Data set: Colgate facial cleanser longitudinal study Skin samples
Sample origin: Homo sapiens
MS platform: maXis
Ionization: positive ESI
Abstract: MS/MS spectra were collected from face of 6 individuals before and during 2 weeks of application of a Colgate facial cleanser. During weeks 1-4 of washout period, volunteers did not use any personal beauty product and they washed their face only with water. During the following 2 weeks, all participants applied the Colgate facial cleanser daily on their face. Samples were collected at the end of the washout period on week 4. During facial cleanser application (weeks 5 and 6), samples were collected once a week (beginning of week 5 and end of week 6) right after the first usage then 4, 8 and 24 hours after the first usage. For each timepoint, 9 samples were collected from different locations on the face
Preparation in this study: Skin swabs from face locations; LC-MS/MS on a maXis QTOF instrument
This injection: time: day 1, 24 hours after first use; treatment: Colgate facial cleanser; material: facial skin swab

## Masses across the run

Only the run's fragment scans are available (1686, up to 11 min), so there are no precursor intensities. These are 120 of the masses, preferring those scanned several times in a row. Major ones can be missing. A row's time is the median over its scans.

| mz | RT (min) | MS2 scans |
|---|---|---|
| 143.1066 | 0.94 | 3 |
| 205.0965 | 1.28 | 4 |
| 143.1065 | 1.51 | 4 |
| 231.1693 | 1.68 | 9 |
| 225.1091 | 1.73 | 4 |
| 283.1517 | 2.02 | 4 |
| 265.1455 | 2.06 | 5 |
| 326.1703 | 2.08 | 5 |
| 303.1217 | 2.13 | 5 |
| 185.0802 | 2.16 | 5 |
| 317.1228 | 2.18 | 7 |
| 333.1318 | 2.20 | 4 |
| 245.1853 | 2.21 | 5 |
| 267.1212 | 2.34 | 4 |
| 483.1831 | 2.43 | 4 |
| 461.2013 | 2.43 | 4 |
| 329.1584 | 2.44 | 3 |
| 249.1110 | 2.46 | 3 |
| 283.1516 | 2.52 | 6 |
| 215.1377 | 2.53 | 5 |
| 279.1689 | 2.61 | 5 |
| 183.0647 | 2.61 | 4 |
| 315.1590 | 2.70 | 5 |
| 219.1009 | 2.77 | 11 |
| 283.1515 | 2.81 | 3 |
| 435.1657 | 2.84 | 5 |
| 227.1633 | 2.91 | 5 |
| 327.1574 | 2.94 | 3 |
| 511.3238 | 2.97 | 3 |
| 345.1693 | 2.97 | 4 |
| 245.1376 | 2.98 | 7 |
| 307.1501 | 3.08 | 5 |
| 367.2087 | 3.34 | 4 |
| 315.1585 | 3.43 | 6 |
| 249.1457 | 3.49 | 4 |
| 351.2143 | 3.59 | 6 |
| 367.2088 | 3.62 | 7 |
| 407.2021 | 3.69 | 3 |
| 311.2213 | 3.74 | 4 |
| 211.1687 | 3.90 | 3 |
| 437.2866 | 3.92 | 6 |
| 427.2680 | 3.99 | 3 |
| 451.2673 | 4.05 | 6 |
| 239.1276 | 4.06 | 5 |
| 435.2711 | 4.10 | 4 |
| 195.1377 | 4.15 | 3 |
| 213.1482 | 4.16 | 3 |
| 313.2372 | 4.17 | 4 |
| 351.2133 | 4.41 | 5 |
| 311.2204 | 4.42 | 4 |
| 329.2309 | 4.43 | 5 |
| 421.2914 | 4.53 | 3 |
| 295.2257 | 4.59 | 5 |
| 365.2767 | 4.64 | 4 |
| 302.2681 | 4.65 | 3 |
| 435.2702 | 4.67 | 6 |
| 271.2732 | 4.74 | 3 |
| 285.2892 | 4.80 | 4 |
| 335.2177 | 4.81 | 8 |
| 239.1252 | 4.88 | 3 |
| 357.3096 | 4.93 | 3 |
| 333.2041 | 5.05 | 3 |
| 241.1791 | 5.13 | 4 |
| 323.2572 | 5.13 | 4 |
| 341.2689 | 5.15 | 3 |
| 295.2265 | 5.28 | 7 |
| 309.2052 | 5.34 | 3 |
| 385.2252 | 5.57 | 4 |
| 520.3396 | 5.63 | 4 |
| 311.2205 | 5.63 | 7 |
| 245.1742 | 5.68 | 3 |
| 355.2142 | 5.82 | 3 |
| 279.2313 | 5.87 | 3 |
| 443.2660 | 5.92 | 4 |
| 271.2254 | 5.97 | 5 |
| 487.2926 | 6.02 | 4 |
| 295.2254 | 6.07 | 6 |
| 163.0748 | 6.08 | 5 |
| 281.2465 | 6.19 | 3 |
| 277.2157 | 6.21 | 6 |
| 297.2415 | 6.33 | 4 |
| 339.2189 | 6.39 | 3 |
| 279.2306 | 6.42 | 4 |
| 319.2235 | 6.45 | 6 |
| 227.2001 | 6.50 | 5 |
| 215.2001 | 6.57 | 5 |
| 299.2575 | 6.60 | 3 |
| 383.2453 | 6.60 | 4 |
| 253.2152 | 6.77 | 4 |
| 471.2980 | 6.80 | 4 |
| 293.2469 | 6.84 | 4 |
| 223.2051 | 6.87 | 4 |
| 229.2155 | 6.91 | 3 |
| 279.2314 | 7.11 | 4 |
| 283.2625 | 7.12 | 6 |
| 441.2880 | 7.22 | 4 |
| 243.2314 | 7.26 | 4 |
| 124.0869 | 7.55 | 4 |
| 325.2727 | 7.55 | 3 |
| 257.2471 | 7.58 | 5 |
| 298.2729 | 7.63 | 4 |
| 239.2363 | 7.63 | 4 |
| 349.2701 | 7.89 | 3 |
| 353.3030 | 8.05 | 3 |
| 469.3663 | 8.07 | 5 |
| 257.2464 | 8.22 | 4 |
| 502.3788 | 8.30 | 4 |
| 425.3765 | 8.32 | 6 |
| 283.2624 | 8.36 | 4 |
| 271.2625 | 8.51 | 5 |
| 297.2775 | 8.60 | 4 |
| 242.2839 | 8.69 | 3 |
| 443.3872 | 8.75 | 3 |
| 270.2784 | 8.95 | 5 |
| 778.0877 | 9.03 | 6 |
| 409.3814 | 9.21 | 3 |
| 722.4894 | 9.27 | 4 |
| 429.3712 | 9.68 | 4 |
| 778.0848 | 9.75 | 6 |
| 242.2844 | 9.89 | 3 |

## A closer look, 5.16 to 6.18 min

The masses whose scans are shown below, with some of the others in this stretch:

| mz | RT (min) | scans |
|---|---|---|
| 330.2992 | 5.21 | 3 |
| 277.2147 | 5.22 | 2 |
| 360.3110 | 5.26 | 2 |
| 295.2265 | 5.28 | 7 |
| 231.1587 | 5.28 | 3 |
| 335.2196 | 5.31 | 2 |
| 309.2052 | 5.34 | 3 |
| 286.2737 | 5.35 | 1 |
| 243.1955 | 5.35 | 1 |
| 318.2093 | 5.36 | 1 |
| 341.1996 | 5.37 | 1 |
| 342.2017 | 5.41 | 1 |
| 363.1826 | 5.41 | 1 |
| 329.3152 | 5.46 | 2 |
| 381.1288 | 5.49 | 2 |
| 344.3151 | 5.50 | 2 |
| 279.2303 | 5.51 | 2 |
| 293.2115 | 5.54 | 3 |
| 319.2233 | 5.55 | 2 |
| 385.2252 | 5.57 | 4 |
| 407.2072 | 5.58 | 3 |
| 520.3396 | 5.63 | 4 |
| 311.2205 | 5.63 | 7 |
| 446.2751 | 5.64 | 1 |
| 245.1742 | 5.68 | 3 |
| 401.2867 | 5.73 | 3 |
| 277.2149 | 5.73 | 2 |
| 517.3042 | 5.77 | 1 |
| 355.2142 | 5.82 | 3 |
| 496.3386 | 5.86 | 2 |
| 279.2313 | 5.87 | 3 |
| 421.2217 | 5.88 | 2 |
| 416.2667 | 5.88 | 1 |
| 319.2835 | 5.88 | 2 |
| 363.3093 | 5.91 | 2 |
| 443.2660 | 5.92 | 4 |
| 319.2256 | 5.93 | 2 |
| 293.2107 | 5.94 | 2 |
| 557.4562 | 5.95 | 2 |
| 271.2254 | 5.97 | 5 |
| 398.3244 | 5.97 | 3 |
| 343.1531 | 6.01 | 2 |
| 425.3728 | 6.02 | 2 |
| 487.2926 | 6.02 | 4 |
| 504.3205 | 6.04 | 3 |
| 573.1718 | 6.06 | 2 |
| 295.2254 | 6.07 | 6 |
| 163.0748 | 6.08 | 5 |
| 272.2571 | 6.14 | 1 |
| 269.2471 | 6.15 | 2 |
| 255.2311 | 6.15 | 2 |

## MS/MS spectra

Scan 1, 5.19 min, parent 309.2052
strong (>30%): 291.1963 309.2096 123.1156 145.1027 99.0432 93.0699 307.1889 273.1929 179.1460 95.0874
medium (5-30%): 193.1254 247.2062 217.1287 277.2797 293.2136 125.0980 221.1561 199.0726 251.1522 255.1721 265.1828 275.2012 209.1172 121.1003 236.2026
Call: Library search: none. No confident formula. Losses from the precursor: H2O to 291.1963, 3 H2O to 255.1721. Small ions: 93.0699 C7H9+.

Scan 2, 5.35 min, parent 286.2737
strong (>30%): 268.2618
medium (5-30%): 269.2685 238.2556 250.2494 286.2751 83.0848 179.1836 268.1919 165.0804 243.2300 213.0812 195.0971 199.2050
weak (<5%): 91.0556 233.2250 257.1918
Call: C17H36NO2+; most likely C17H35NO2 as [M+H]+. No structure assigned. A better scan would help confirm this.
Fragment ions: 286.2751 C17H36NO2+ (precursor); 268.2618 C17H34NO+ loss of H2O; 243.2300 C15H31O2+ loss of C2H5N; 199.2050 C13H27O+ loss of C4H9NO; 83.0848 C6H11+

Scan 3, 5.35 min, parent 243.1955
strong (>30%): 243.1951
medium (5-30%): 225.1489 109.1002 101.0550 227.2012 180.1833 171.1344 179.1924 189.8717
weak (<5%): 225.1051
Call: Ion formula probably C14H27O3+. A better scan would help confirm this.

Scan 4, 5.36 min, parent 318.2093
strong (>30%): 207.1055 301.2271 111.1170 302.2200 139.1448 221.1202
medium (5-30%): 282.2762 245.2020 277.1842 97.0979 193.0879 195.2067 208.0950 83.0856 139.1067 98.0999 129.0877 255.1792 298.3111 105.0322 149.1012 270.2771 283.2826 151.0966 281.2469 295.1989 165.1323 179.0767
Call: Ion formula probably C16H32NO3S+. A better scan would help confirm this.

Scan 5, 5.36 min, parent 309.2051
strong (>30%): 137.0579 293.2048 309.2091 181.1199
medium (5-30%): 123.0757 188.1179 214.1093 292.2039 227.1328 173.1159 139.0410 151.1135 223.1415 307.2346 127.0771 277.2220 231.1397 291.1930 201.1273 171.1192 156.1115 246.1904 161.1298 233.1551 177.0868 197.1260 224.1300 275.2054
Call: Ion formula C18H29O4+; adduct and structure open. A better scan would help confirm this. Some main peaks are unassigned, so the spectrum may be mixed.

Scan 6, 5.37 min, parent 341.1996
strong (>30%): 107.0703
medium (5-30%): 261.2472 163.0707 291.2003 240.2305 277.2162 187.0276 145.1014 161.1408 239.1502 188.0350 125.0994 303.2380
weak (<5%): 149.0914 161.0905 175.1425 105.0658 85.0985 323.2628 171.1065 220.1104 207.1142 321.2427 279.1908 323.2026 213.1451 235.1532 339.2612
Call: Tentatively 2-(2-undecoxyethoxy)ethyl hydrogen sulfate, CCCCCCCCCCCOCCOCCOS(=O)(=O)O or a related isomer (C15H32O6S, [M+H]+). Class: Organic sulfuric acids and derivatives. A better scan would help confirm this.
Fragment ions: 239.1502 C10H23O6+ loss of C5H10S; 187.0276 C4H11O6S+ loss of C11H22; 145.1014 C11H13+; 107.0703 C4H11O3+

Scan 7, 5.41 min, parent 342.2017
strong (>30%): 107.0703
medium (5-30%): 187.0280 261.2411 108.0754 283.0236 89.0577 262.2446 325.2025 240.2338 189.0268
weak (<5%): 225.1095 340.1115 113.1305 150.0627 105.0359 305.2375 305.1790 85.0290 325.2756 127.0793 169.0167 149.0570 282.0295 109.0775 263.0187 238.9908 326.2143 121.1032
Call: Ion formula probably C15H33O6S+. The selected precursor is its M+1 isotope peak.

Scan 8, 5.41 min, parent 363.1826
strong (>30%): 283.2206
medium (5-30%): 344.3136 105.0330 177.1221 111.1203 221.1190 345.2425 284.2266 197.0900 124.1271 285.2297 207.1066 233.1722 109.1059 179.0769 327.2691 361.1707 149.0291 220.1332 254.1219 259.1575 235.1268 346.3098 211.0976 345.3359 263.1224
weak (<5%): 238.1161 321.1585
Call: Comes out with scan 6, and together they fit one molecule, C15H32O6S, as [M+H]+ there and [M+Na]+ here. The ion is then C15H32NaO6S+.

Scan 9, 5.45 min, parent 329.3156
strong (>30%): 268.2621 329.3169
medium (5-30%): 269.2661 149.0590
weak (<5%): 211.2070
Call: [M+H]+ of C19H40N2O2; probably N,N-dimethyl-3-(tetradecanoylamino)propan-1-amine oxide, CCCCCCCCCCCCCC(=O)NCCC[N+](C)(C)[O-] or a near isomer.
Fragment ions: 329.3169 C19H41N2O2+ (precursor); 268.2621 C17H34NO+ loss of C2H7NO; 211.2070 C14H27O+ loss of C5H14N2O

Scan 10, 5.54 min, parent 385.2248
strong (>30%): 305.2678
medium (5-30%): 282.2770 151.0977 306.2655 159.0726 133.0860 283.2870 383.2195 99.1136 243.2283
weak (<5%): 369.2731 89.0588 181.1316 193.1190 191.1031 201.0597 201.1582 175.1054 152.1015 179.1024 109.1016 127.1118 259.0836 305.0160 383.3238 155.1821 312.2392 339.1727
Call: Tentatively 2-[2-(2-undecoxyethoxy)ethoxy]ethyl hydrogen sulfate, CCCCCCCCCCCOCCOCCOCCOS(=O)(=O)O or a related isomer (C17H36O7S, [M+H]+). Class: Organic sulfuric acids and derivatives. A better scan would help confirm this.
Fragment ions: 305.2678 C17H37O4+ loss of SO3; 133.0860 C6H13O3+; 89.0588 C4H9O2+

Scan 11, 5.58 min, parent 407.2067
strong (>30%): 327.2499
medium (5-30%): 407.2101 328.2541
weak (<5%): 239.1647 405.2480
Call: Appears at about the same time as scan 10, and together they fit one molecule, C17H36O7S, as [M+H]+ there and [M+Na]+ here. The ion is then C17H36NaO7S+.
Candidates for C17H36O7S [M+Na]+, with the chance of each: 2-[2-(2-undecoxyethoxy)ethoxy]ethyl hydrogen sulfate, CCCCCCCCCCCOCCOCCOCCOS(=O)(=O)O: 0.46; other: 0.54
Fragment ions: 407.2101 C17H36NaO7S+ (precursor); 327.2499 C17H36NaO4+ loss of SO3

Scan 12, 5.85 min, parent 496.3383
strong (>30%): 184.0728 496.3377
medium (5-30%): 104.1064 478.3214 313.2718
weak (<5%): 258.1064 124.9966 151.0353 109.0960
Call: LPC 16:0, C24H50NO7P, [M+H]+; lysophosphatidylcholine by its class-specific fragments. The spectrum gives chain length, not branching or attachment site.
Fragment ions: 496.3377 C24H51NO7P+ (precursor); 313.2718 C19H37O3+ loss of C5H14NO4P; 184.0728 C5H15NO4P+; 104.1064 C5H14NO+

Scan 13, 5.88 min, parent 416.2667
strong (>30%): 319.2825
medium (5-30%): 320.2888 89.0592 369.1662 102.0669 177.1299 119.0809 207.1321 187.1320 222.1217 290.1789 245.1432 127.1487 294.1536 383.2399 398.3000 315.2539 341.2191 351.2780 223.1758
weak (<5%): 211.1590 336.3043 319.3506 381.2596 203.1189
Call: Tentatively 2-[2-(2-dodecoxyethoxy)ethoxy]ethyl hydrogen sulfate, CCCCCCCCCCCCOCCOCCOCCOS(=O)(=O)O or a related isomer (C18H38O7S, [M+NH4]+). A better scan would help confirm this.
Fragment ions: 319.2825 C18H39O4+ loss of H3NO3S; 315.2539 C18H35O4+; 187.1320 C10H19O3+; 177.1299 C9H21OS+; 127.1487 C9H19+; 89.0592 C4H9O2+

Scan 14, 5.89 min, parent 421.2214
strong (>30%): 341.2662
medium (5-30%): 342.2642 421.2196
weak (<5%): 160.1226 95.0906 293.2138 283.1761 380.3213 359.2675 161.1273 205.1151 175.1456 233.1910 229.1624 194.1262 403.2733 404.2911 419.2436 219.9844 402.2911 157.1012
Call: Elutes with scan 13, and together they fit one molecule, C18H38O7S, as [M+NH4]+ there and [M+Na]+ here. The ion is then C18H38NaO7S+.
Candidates for C18H38O7S [M+Na]+, with the chance of each: 2-[2-(2-dodecoxyethoxy)ethoxy]ethyl hydrogen sulfate, CCCCCCCCCCCCOCCOCCOCCOS(=O)(=O)O: 0.46; other: 0.54
Fragment ions: 421.2196 C18H38NaO7S+ (precursor); 341.2662 C18H38NaO4+ loss of SO3

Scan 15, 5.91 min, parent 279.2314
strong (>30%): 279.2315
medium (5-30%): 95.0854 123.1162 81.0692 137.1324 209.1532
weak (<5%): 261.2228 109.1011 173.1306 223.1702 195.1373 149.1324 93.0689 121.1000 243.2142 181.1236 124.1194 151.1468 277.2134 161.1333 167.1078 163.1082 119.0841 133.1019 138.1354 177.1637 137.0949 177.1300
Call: Ion formula C18H31O2+; adduct and structure open. Class: Fatty Acyls.
Fragment ions: 279.2315 C18H31O2+ (precursor); 261.2228 C18H29O+ loss of H2O; 223.1702 C14H23O2+ loss of C4H8; 209.1532 C13H21O2+ loss of C5H10; 195.1373 C12H19O2+ loss of C6H12; 177.1637 C13H21+ loss of C5H10O2; 161.1333 C12H17+ loss of C6H14O2; 151.1468 C11H19+ loss of C7H12O2; 149.1324 C11H17+ loss of C7H14O2; 137.1324 C10H17+ loss of C8H14O2; 137.0949 C9H13O+ loss of C9H18O; 133.1019 C10H13+ loss of C8H18O2; 123.1162 C9H15+ loss of C9H16O2; 121.1000 C9H13+ loss of C9H18O2; 119.0841 C9H11+ loss of C9H20O2; 109.1011 C8H13+ loss of C10H18O2; 95.0854 C7H11+ loss of C11H20O2; 93.0689 C7H9+ loss of C11H22O2; 81.0692 C6H9+ loss of C12H22O2

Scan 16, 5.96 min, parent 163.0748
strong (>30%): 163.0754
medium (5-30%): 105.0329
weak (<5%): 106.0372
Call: Ion formula C10H11O2+; adduct and structure open. Possibly formed in the source.
Fragment ions: 163.0754 C10H11O2+ (precursor); 105.0329 C7H5O+ loss of C3H6O

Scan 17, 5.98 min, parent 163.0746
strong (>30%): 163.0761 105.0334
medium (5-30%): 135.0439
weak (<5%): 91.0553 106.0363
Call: Ion formula C10H11O2+; adduct and structure open. Possibly formed in the source.
Fragment ions: 163.0761 C10H11O2+ (precursor); 135.0439 C8H7O2+ loss of C2H4; 105.0334 C7H5O+ loss of C3H6O; 91.0553 C7H7+ loss of C3H4O2

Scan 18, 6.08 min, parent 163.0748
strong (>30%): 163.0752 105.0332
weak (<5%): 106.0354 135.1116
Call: Ion formula C10H11O2+; adduct and structure open. Possibly formed in the source.
Fragment ions: 163.0752 C10H11O2+ (precursor); 105.0332 C7H5O+ loss of C3H6O

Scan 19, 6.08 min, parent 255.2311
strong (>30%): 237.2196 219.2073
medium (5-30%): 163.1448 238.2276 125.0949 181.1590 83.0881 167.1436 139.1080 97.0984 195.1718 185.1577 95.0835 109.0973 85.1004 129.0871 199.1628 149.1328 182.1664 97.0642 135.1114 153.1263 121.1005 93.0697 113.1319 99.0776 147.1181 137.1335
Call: Ion formula C16H31O2+; adduct and structure open.
Fragment ions: 237.2196 C16H29O+ loss of H2O; 181.1590 C12H21O+ loss of C4H10O; 167.1436 C11H19O+ loss of C5H12O; 153.1263 C10H17O+ loss of C6H14O; 137.1335 C10H17+ loss of C6H14O2; 125.0949 C8H13O+ loss of C8H18O; 121.1005 C9H13+; 113.1319 C8H17+ loss of C8H14O2; 97.0642 C6H9O+ loss of C10H22O; 93.0697 C7H9+; 85.1004 C6H13+ loss of C10H18O2

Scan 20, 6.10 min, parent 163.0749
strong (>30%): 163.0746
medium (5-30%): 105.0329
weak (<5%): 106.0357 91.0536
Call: Ion formula C10H11O2+; adduct and structure open. Possibly formed in the source.
Fragment ions: 163.0746 C10H11O2+ (precursor); 105.0329 C7H5O+ loss of C3H6O

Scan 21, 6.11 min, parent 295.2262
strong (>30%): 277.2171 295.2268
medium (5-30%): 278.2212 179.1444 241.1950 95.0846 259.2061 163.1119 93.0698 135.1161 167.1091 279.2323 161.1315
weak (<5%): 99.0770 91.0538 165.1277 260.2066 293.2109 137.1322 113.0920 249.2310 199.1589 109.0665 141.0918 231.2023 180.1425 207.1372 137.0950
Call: C18H31O3+; most likely C18H30O3 as [M+H]+. No structure assigned.
Fragment ions: 295.2268 C18H31O3+ (precursor); 277.2171 C18H29O2+ loss of H2O; 259.2061 C18H27O+ loss of 2 H2O; 241.1950 C18H25+ loss of 3 H2O; 165.1277 C11H17O+ loss of C7H14O2; 163.1119 C11H15O+ loss of C7H16O2; 161.1315 C12H17+ loss of C6H14O3; 135.1161 C10H15+ loss of C8H16O3; 95.0846 C7H11+; 93.0698 C7H9+; 91.0538 C7H7+

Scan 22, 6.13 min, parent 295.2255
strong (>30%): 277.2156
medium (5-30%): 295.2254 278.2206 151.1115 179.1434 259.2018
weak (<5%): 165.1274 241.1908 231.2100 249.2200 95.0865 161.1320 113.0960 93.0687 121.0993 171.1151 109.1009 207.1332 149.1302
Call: C18H31O3+; most likely C18H30O3 as [M+H]+. No structure assigned.
Fragment ions: 295.2254 C18H31O3+ (precursor); 277.2156 C18H29O2+ loss of H2O; 179.1434 C12H19O+ loss of C6H12O2; 165.1274 C11H17O+ loss of C7H14O2; 151.1115 C10H15O+ loss of C8H16O2

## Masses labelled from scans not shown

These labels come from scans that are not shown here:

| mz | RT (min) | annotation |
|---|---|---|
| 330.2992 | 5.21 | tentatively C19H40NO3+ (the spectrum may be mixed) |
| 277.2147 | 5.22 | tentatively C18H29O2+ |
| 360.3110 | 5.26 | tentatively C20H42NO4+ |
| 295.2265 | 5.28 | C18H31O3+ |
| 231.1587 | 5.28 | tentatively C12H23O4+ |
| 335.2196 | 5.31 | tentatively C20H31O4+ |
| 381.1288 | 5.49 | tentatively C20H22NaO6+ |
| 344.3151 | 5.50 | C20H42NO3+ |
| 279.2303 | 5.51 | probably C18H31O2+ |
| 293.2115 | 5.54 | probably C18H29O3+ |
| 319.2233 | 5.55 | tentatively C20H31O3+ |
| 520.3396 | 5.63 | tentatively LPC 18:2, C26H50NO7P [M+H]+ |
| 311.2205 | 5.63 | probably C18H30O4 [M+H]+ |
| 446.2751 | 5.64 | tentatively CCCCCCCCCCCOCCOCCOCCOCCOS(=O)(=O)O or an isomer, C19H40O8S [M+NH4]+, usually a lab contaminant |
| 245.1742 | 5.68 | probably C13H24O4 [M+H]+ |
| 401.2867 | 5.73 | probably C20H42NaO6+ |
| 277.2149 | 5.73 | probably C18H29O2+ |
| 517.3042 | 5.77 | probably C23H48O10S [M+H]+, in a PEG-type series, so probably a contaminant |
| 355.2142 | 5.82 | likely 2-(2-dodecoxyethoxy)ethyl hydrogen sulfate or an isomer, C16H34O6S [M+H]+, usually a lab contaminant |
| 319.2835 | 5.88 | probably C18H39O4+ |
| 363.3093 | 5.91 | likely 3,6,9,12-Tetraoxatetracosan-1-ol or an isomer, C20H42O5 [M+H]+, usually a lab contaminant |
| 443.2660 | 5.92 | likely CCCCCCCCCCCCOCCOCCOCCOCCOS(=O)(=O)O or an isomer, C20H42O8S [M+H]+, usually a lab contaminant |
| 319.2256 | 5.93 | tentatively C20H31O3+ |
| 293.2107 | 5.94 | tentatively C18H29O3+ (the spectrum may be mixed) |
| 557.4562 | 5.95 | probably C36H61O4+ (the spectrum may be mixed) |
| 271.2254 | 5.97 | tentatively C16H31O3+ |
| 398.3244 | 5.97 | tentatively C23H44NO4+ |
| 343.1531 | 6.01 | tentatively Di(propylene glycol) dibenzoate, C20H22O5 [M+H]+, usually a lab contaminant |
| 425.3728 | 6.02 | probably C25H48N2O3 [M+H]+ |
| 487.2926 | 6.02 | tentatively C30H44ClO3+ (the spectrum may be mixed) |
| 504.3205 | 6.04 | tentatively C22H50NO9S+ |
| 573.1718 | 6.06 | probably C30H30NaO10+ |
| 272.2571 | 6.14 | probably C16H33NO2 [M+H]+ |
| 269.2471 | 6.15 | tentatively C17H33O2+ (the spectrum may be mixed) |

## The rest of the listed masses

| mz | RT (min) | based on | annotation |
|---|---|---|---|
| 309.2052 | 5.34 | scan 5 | probably C18H29O4+ (the spectrum may be mixed) |
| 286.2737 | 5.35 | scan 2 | probably C17H35NO2 [M+H]+ |
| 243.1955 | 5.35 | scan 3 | tentatively C14H27O3+ |
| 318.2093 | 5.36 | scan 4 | tentatively C16H32NO3S+ |
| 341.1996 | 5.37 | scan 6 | tentatively 2-(2-undecoxyethoxy)ethyl hydrogen sulfate or an isomer, C15H32O6S [M+H]+, usually a lab contaminant |
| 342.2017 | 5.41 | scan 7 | perhaps an isotope peak of C15H33O6S+ |
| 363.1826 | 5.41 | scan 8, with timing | probably [M+Na]+ of the molecule that gives 341.1996 (tentatively 2-(2-undecoxyethoxy)ethyl hydrogen sulfate or an isomer), usually a lab contaminant |
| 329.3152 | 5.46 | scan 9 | likely N,N-dimethyl-3-(tetradecanoylamino)propan-1-amine oxide or an isomer, C19H40N2O2 [M+H]+, usually a lab contaminant |
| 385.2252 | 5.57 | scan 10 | tentatively 2-[2-(2-undecoxyethoxy)ethoxy]ethyl hydrogen sulfate or an isomer, C17H36O7S [M+H]+, usually a lab contaminant |
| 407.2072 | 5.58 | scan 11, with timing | probably [M+Na]+ of the molecule that gives 385.2252 (C17H36O7S), usually a lab contaminant |
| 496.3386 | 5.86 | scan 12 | LPC 16:0, C24H50NO7P [M+H]+ |
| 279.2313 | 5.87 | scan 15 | C18H31O2+ |
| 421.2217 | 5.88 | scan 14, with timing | probably [M+Na]+ of the molecule that gives 416.2667 (C18H38O7S), usually a lab contaminant |
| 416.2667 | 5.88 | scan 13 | tentatively 2-[2-(2-dodecoxyethoxy)ethoxy]ethyl hydrogen sulfate or an isomer, C18H38O7S [M+NH4]+, usually a lab contaminant |
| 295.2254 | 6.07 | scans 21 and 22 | probably C18H30O3 [M+H]+ |
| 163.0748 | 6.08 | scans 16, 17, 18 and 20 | C10H11O2+ |
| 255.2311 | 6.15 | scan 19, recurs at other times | C16H31O2+ (perhaps background, or a peak's tail) |

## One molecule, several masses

- At 5.37 min, 2 masses probably come from one molecule, tentatively 2-(2-undecoxyethoxy)ethyl hydrogen sulfate or an isomer (C15H32O6S), usually a lab contaminant: 341.1996 [M+H]+ and 363.1826 [M+Na]+.
- At 5.57 min, 2 masses probably come from one molecule, tentatively 2-[2-(2-undecoxyethoxy)ethoxy]ethyl hydrogen sulfate or an isomer (C17H36O7S), usually a lab contaminant: 385.2252 [M+H]+ and 407.2072 [M+Na]+.
- At 5.88 min, 2 masses probably come from one molecule, tentatively 2-[2-(2-dodecoxyethoxy)ethoxy]ethyl hydrogen sulfate or an isomer (C18H38O7S), usually a lab contaminant: 416.2667 [M+NH4]+ and 421.2217 [M+Na]+.